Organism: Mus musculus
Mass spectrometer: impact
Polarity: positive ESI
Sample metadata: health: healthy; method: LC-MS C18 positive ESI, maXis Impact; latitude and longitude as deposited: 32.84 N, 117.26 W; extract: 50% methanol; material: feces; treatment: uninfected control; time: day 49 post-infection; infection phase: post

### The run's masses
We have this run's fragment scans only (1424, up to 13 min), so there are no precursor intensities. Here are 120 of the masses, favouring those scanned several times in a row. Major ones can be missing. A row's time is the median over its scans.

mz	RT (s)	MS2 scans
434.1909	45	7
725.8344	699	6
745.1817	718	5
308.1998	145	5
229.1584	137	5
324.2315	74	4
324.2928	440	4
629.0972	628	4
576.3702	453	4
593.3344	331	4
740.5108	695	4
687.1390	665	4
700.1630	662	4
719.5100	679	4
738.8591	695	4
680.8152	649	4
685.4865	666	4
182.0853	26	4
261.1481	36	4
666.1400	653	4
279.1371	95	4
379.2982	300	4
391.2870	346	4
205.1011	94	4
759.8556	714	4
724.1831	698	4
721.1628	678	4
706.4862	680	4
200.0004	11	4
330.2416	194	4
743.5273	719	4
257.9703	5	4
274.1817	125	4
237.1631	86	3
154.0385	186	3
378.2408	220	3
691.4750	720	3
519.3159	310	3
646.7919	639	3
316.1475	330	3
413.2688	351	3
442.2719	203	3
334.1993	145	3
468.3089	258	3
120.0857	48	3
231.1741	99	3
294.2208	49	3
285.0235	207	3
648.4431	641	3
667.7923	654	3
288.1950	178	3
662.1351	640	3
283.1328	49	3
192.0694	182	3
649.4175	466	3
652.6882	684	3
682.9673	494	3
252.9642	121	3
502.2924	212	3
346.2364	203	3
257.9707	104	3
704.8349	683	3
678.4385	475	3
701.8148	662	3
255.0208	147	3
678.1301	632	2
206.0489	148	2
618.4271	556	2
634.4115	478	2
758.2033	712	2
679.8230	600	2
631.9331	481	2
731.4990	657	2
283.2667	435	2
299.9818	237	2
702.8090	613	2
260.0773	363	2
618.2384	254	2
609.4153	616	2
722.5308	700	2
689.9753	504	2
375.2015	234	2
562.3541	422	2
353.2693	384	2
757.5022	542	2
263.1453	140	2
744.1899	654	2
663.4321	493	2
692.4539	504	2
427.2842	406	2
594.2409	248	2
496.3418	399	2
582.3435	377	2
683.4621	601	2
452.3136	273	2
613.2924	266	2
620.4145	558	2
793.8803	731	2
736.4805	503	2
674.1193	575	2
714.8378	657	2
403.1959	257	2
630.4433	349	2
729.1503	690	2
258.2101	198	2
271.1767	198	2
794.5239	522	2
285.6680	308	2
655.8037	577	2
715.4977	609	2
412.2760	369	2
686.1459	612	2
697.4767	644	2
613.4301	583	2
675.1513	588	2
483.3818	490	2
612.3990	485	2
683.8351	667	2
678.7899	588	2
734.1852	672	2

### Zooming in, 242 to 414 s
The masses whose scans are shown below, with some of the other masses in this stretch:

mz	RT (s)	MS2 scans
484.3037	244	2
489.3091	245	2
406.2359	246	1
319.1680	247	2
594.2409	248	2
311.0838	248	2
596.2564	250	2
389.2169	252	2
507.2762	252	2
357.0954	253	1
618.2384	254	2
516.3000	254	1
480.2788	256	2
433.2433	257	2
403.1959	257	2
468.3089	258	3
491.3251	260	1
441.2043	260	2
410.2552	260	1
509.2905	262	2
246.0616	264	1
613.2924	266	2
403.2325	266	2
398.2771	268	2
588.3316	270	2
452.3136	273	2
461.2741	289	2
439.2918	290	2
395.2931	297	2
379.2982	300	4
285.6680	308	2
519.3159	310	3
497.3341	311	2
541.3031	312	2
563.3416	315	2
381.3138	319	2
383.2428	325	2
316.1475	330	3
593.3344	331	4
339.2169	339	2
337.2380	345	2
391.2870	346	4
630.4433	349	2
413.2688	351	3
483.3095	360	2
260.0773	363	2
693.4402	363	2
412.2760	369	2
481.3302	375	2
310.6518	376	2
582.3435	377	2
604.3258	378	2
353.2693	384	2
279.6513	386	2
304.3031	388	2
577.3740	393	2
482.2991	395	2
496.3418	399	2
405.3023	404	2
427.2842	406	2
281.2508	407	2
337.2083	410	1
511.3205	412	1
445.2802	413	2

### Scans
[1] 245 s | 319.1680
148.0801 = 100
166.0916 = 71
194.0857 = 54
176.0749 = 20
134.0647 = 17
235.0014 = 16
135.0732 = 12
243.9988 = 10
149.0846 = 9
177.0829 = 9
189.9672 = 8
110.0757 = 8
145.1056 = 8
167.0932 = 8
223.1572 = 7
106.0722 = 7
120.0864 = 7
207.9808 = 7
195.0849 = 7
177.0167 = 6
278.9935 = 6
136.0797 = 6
Tentative composition C17H23N2O4+. This scan alone may not settle the call. Much of the strong signal is not assigned to this ion.

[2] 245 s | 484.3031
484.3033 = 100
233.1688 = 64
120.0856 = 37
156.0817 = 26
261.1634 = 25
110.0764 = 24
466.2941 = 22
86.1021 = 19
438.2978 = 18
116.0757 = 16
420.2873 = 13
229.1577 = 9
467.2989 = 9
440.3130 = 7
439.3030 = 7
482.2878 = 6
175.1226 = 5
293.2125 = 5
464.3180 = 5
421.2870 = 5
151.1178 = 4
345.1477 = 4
Mass differences fit H2O to 466.2941, CO2 to 440.3130, CH2O2 to 438.2978, CH2O2 + H2O to 420.2873. Small ions: 156.0817 C11H10N+. Formula: undetermined. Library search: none.

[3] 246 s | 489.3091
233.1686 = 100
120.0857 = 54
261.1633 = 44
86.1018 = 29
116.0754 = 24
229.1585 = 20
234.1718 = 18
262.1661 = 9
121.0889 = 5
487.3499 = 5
Ion C26H41N4O5+, likely [M+H]+ of C26H40N4O5; structure open. Much of the strong signal is not assigned to this ion.

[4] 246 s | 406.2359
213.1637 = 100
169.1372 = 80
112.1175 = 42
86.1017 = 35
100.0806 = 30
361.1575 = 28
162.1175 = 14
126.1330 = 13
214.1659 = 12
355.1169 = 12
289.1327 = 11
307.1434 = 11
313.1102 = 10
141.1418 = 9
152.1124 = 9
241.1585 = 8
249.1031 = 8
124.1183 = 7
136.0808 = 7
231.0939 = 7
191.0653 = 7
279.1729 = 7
Tentative composition C21H32N3O5+. This scan alone may not settle the call. Much of the strong signal is not assigned to this ion.

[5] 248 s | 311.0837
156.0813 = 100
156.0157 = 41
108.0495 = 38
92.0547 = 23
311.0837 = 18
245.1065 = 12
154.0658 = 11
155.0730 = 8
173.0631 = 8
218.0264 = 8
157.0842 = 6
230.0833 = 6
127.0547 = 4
Likely Sulfadimethoxine, COc1cc(NS(=O)(=O)c2ccc(N)cc2)nc(OC)n1 (C12H14N4O4S, [M+H]+). Class: Benzene and substituted derivatives.
Annotated peaks:
  92.0547 C3H10NS+
  108.0495 C3H10NOS+
  127.0547 C10H7+
  156.0813 C11H10N+
  173.0631 C8H13O2S+
  245.1065 C12H13N4O2+ (loss of H2O2S)
  311.0837 C12H15N4O4S+ (precursor)
Ranked candidates for C12H14N4O4S [M+H]+:
  Sulfadimethoxine, COc1cc(NS(=O)(=O)c2ccc(N)cc2)nc(OC)n1 0.79
  sulphamoprine, COc1cc(OC)nc(NS(=O)(=O)c2ccc(N)cc2)n1 0.09
  Sulfadoxine, COc1ncnc(NS(=O)(=O)c2ccc(N)cc2)c1OC 0.05
  something else 0.07

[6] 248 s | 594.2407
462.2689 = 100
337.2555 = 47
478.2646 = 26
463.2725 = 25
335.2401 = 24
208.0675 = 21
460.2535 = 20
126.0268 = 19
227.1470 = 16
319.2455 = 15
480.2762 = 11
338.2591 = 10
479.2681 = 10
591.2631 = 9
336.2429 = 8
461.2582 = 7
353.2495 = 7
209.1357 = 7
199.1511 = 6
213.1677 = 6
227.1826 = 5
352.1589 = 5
Tentative composition C26H44NO10S2+. Class: Steroids and steroid derivatives.
Annotated peaks:
  213.1677 C13H25S+
  227.1470 C13H23OS+
  352.1589 C18H26NO4S+
  353.2495 C24H33O2+
  462.2689 C22H40NO9+

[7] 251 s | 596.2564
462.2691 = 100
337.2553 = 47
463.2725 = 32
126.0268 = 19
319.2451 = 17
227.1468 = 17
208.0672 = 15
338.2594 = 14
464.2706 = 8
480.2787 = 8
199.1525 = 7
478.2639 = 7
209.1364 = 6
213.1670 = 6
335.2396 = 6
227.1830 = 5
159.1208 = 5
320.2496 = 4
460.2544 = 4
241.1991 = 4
[M+H]+ of C26H45NO10S2; a weak lead is 3-Sulfocholyltaurine, CC(CCC(=O)NCCS(=O)(=O)O)C1CCC2C3C(O)CC4CC(OS(=O)(=O)O)CCC4(C)C3CC(O)C12C or something close to it. Class: Steroids and steroid derivatives.
Annotated peaks:
  159.1208 C9H19S+
  199.1525 C12H23S+
  209.1364 C13H21S+
  227.1468 C13H23OS+
  241.1991 C15H29S+
Ranked candidates for C26H45NO10S2 [M+H]+:
  3-Sulfocholyltaurine, CC(CCC(=O)NCCS(=O)(=O)O)C1CCC2C3C(O)CC4CC(OS(=O)(=O)O)CCC4(C)C3CC(O)C12C 0.40
  CC(CCC(=O)NCCS(=O)(=O)O)C1CCC2C3C(OS(=O)(=O)O)CC4CC(O)CCC4(C)C3CC(O)C12C 0.13
  CC(CCC(=O)NCCS(=O)(=O)O)C1CCC2C3C(OS(=O)(=O)O)C(O)C4CC(O)CCC4(C)C3CCC12C 0.06
  something else 0.41

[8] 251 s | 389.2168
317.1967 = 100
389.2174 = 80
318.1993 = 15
Tentative composition C17H34NaO8+.
Ranked candidates for C17H34O8 [M+Na]+:
  CCCCOCCOCCOCCOCCOCCOCCC(=O)O 0.37
  something else 0.63

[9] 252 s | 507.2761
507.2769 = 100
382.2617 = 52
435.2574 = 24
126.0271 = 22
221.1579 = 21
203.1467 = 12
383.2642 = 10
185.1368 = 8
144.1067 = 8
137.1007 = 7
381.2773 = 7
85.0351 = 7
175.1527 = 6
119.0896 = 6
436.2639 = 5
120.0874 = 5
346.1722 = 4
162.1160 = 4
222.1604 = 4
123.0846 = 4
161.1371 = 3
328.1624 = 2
Tentative composition C23H43N2O8S+.
Annotated peaks:
  119.0896 C6H15S+
  161.1371 C9H21S+
  185.1368 C11H21S+
  203.1467 C11H23OS+
  221.1579 C11H25O2S+
  328.1624 C16H26NO4S+
  346.1722 C16H28NO5S+
  435.2574 C20H39N2O6S+ (loss of C3H4O2)
  507.2769 C23H43N2O8S+ (precursor)

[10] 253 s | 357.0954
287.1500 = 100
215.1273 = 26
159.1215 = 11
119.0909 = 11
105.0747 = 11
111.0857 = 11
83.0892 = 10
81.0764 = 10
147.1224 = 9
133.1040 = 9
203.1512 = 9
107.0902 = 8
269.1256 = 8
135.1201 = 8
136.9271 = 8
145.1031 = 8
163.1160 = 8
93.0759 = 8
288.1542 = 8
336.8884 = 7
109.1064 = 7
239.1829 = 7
Small ions: 145.1031 C11H13+. Formula: undetermined. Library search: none.

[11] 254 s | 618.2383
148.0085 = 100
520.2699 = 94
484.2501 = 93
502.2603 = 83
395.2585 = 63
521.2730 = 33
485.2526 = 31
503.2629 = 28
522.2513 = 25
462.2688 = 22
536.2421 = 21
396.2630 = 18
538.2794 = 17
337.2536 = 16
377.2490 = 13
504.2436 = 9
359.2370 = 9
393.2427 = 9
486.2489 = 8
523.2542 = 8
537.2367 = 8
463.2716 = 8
Comes out with scan 7, and together they fit one molecule, C26H45NO10S2, as [M+H]+ there and [M+Na]+ here. [M+Na]+ of C26H45NO10S2; a weak lead is 3-Sulfocholyltaurine, CC(CCC(=O)NCCS(=O)(=O)O)C1CCC2C3C(O)CC4CC(OS(=O)(=O)O)CCC4(C)C3CC(O)C12C or something close to it. Class: Steroids and steroid derivatives.
Annotated peaks:
  148.0085 C4H6NO3S+
  536.2421 C24H42NO8S2+ (loss of C2H3NaO2)
Ranked candidates for C26H45NO10S2 [M+Na]+:
  3-Sulfocholyltaurine, CC(CCC(=O)NCCS(=O)(=O)O)C1CCC2C3C(O)CC4CC(OS(=O)(=O)O)CCC4(C)C3CC(O)C12C 0.13
  CC(CCC(=O)NCCS(=O)(=O)O)C1CCC2C3C(OS(=O)(=O)O)CC4CC(O)CCC4(C)C3CC(O)C12C 0.09
  CC(CCC(=O)NCCS(=O)(=O)O)C1CCC2C3C(OS(=O)(=O)O)C(O)C4CC(O)CCC4(C)C3CCC12C 0.07
  something else 0.71

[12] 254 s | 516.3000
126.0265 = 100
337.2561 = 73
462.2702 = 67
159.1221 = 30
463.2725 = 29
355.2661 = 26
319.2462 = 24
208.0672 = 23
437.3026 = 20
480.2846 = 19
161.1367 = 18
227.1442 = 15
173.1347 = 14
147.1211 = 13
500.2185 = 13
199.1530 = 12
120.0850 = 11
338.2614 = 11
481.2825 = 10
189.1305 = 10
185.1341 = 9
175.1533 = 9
Composition C26H46NO7S+; not identified further. Class: Steroids and steroid derivatives.
Annotated peaks:
  120.0850 C5H14NS+
  147.1211 C8H19S+
  159.1221 C9H19S+
  161.1367 C9H21S+
  173.1347 C13H17+
  185.1341 C14H17+
  189.1305 C10H21OS+
  199.1530 C12H23S+
  227.1442 C16H19O+
  462.2702 C26H40NO4S+ (loss of 3 H2O)
  480.2846 C26H42NO5S+ (loss of 2 H2O)

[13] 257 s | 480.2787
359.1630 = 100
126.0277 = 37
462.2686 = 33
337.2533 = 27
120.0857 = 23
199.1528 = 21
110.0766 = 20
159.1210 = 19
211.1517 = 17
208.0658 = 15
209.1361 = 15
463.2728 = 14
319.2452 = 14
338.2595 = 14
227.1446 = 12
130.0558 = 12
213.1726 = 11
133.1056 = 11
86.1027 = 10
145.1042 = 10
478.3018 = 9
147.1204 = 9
Tentative composition C26H42NO5S+.
Annotated peaks:
  120.0857 C5H14NS+
  133.1056 C7H17S+
  145.1042 C8H17S+
  147.1204 C8H19S+
  159.1210 C9H19S+
  199.1528 C12H23S+
  208.0658 C7H14NO4S+
  209.1361 C13H21S+
  211.1517 C13H23S+
  227.1446 C16H19O+
  337.2533 C24H33O+
  462.2686 C26H40NO4S+ (loss of H2O)
Ranked candidates for C26H45NO7S [M+H-2H2O]+:
  taurohyocholic acid, CC(CCC(=O)NCCS(=O)(=O)O)C1CCC2C3C(O)C(O)C4CC(O)CCC4(C)C3CCC12C 0.07
  Taurocholic acid, CC(CCC(=O)NCCS(=O)(=O)O)C1CCC2C3C(O)CC4CC(O)CCC4(C)C3CC(O)C12C 0.04
  something else 0.89

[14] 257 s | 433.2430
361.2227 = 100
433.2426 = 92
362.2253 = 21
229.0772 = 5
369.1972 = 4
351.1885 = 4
Ion C19H38NaO9+, likely [M+Na]+ of C19H38O9; structure open. Class: Carboxylic acids and derivatives.
Ranked candidates for C19H38O9 [M+Na]+:
  CCCCOCCOCCOCCOCCOCCOCCOCCC(=O)O 0.23
  something else 0.77

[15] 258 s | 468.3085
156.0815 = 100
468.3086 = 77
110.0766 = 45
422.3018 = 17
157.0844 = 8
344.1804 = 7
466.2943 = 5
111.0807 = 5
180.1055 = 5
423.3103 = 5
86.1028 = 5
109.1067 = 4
Ion C24H42N3O6+, likely [M+H]+ of C24H41N3O6; structure open. This scan alone may not settle the call.
Annotated peaks:
  156.0815 C11H10N+
  422.3018 C23H40N3O4+ (loss of CH2O2)
  468.3086 C24H42N3O6+ (precursor)

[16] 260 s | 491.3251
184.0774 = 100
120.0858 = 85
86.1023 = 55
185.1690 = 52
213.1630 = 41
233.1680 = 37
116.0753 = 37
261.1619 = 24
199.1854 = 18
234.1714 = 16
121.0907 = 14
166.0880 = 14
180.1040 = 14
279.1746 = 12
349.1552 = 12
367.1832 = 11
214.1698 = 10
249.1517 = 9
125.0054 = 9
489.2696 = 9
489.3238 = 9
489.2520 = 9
Ion C26H43N4O5+, likely [M+H]+ of C26H42N4O5; structure open.

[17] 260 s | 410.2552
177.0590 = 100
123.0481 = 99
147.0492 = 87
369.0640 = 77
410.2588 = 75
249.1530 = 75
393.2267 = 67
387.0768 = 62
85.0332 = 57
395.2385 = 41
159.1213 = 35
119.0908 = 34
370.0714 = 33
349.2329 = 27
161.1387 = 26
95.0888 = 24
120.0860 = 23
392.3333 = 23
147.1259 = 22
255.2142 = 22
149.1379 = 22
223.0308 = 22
Tentative composition C22H36NO6+. Much of the strong signal is not assigned to this ion.

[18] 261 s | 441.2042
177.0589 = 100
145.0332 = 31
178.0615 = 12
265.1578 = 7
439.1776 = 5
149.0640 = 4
Likely Diferuloyl putrescine, COc1cc(C=CC(=O)NCCCCNC(=O)C=Cc2ccc(O)c(OC)c2)ccc1O (C24H28N2O6, [M+H]+). Class: Cinnamic acids and derivatives. This scan alone may not settle the call.
Ranked candidates for C24H28N2O6 [M+H]+:
  Diferuloyl putrescine, COc1cc(C=CC(=O)NCCCCNC(=O)C=Cc2ccc(O)c(OC)c2)ccc1O 0.78
  something else 0.22

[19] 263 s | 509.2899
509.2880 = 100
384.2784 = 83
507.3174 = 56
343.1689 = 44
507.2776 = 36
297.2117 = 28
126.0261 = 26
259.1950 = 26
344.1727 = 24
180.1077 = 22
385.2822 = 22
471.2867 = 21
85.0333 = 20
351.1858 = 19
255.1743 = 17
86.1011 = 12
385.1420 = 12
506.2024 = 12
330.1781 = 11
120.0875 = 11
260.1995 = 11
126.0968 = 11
Ion C23H45N2O8S+, likely [M+H]+ of C23H44N2O8S; structure open.
Annotated peaks:
  180.1077 C7H18NO2S+
  330.1781 C16H28NO4S+
  351.1858 C16H31O6S+
  384.2784 C21H38NO5+
  509.2880 C23H45N2O8S+ (precursor)
Ranked candidates for C23H44N2O8S [M+H]+:
  C[N+](C)(C)CC(CC(=O)[O-])OC(=O)CCCCCCCCCCCCC(=O)NCCS(=O)(=O)O (in silico) 0.23
  something else 0.77

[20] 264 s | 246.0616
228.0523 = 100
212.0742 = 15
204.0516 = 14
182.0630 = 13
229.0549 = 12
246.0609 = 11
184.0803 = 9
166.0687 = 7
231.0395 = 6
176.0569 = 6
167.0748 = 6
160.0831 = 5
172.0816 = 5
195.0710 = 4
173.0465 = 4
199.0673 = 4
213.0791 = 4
Tentative composition C13H12NO2S+. This scan alone may not settle the call.

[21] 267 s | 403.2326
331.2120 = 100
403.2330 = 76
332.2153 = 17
Ion C18H36NaO8+, likely [M+Na]+ of C18H36O8; structure open.

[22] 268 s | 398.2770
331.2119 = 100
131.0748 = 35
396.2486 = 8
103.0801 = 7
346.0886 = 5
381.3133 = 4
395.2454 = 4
Appears at about the same time as scan 21, and together they fit one molecule, C18H36O8, as [M+Na]+ there and [M+NH4]+ here. So this ion is probably C18H40NO8+.
Annotated peaks:
  331.2119 C17H31O6+

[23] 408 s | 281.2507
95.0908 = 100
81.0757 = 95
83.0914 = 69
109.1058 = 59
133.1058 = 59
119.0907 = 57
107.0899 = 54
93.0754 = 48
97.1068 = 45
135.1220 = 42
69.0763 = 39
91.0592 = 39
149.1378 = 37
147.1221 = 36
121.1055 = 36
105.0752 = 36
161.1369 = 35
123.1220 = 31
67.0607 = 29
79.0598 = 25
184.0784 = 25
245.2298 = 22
Composition C18H33O2+; not identified further. Much of the strong signal is not assigned to this ion.

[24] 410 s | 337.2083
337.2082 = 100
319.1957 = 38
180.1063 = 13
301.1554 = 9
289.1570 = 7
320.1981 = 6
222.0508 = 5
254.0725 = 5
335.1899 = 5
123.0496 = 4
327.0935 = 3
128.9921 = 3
Candidate ion formulas, none certain: C15H34N2O2PS+ 0.10. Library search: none.

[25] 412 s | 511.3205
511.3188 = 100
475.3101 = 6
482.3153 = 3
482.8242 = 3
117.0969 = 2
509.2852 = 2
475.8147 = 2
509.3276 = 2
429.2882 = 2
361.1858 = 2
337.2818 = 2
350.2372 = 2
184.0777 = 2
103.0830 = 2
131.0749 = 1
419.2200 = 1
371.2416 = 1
Tentative composition C26H49NaO6P+. Another ion of the same compound would help confirm this.

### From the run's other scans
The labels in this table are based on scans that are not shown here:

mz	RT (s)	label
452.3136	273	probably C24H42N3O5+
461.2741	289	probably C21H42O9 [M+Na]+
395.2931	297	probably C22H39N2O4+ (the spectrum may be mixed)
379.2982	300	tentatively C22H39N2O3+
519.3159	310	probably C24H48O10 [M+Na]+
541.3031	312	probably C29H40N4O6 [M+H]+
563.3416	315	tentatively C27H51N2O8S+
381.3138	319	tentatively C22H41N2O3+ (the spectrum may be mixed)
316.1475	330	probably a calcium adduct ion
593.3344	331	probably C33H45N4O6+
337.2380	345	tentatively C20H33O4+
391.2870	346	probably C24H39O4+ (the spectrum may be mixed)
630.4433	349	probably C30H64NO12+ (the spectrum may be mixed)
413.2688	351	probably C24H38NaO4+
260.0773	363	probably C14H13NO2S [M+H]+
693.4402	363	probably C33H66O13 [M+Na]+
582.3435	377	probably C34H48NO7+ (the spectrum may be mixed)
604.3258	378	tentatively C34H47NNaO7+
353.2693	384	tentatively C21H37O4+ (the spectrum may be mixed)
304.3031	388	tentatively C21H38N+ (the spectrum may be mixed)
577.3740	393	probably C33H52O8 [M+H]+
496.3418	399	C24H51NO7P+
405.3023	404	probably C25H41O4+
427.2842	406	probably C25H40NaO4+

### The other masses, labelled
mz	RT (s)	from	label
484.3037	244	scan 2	not assigned
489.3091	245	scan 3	probably C26H40N4O5 [M+H]+ (the spectrum may be mixed)
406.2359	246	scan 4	tentatively C21H32N3O5+ (the spectrum may be mixed)
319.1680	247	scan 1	tentatively C17H23N2O4+ (the spectrum may be mixed)
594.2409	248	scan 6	tentatively C26H44NO10S2+
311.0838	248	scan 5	likely Sulfadimethoxine, C12H14N4O4S [M+H]+, often an added standard
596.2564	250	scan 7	tentatively 3-Sulfocholyltaurine or an isomer, C26H45NO10S2 [M+H]+
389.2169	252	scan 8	tentatively C17H34NaO8+
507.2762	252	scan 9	tentatively C23H43N2O8S+
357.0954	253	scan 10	not assigned
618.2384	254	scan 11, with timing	probably [M+Na]+ of the molecule that gives 596.2564 (tentatively 3-Sulfocholyltaurine or an isomer)
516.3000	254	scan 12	C26H46NO7S+
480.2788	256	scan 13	tentatively C26H42NO5S+
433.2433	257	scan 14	probably C19H38O9 [M+Na]+
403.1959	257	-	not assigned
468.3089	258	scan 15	probably C24H41N3O6 [M+H]+
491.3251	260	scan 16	probably C26H42N4O5 [M+H]+
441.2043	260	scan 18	likely Diferuloyl putrescine, C24H28N2O6 [M+H]+
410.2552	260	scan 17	tentatively C22H36NO6+ (the spectrum may be mixed)
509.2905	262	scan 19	probably C23H44N2O8S [M+H]+
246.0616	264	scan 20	tentatively C13H12NO2S+
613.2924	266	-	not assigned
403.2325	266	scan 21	probably C18H36O8 [M+Na]+
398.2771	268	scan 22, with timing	probably [M+NH4]+ of the molecule that gives 403.2325 (C18H36O8)
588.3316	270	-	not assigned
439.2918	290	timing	probably [M+H]+ of the molecule that gives 461.2741 (C21H42O9)
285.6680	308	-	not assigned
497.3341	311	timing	probably [M+H]+ of the molecule that gives 519.3159 (C24H48O10)
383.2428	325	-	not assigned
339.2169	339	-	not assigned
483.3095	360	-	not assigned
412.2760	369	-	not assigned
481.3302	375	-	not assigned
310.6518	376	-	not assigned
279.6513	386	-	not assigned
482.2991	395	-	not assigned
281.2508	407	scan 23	probably C18H33O2+ (the spectrum may be mixed)
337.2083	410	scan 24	not assigned
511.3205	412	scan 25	tentatively C26H49NaO6P+
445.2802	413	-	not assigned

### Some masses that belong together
- At 250 s, 2 masses probably come from one molecule, tentatively 3-Sulfocholyltaurine or an isomer (C26H45NO10S2): 596.2564 [M+H]+ and 618.2384 [M+Na]+.
- At 266 s, 2 masses probably come from one molecule, C18H36O8: 403.2325 [M+Na]+ and 398.2771 [M+NH4]+.
- At 289 s, 2 masses probably come from one molecule, C21H42O9: 461.2741 [M+Na]+ and 439.2918 [M+H]+.
- At 310 s, 2 masses probably come from one molecule, C24H48O10: 519.3159 [M+Na]+ and 497.3341 [M+H]+.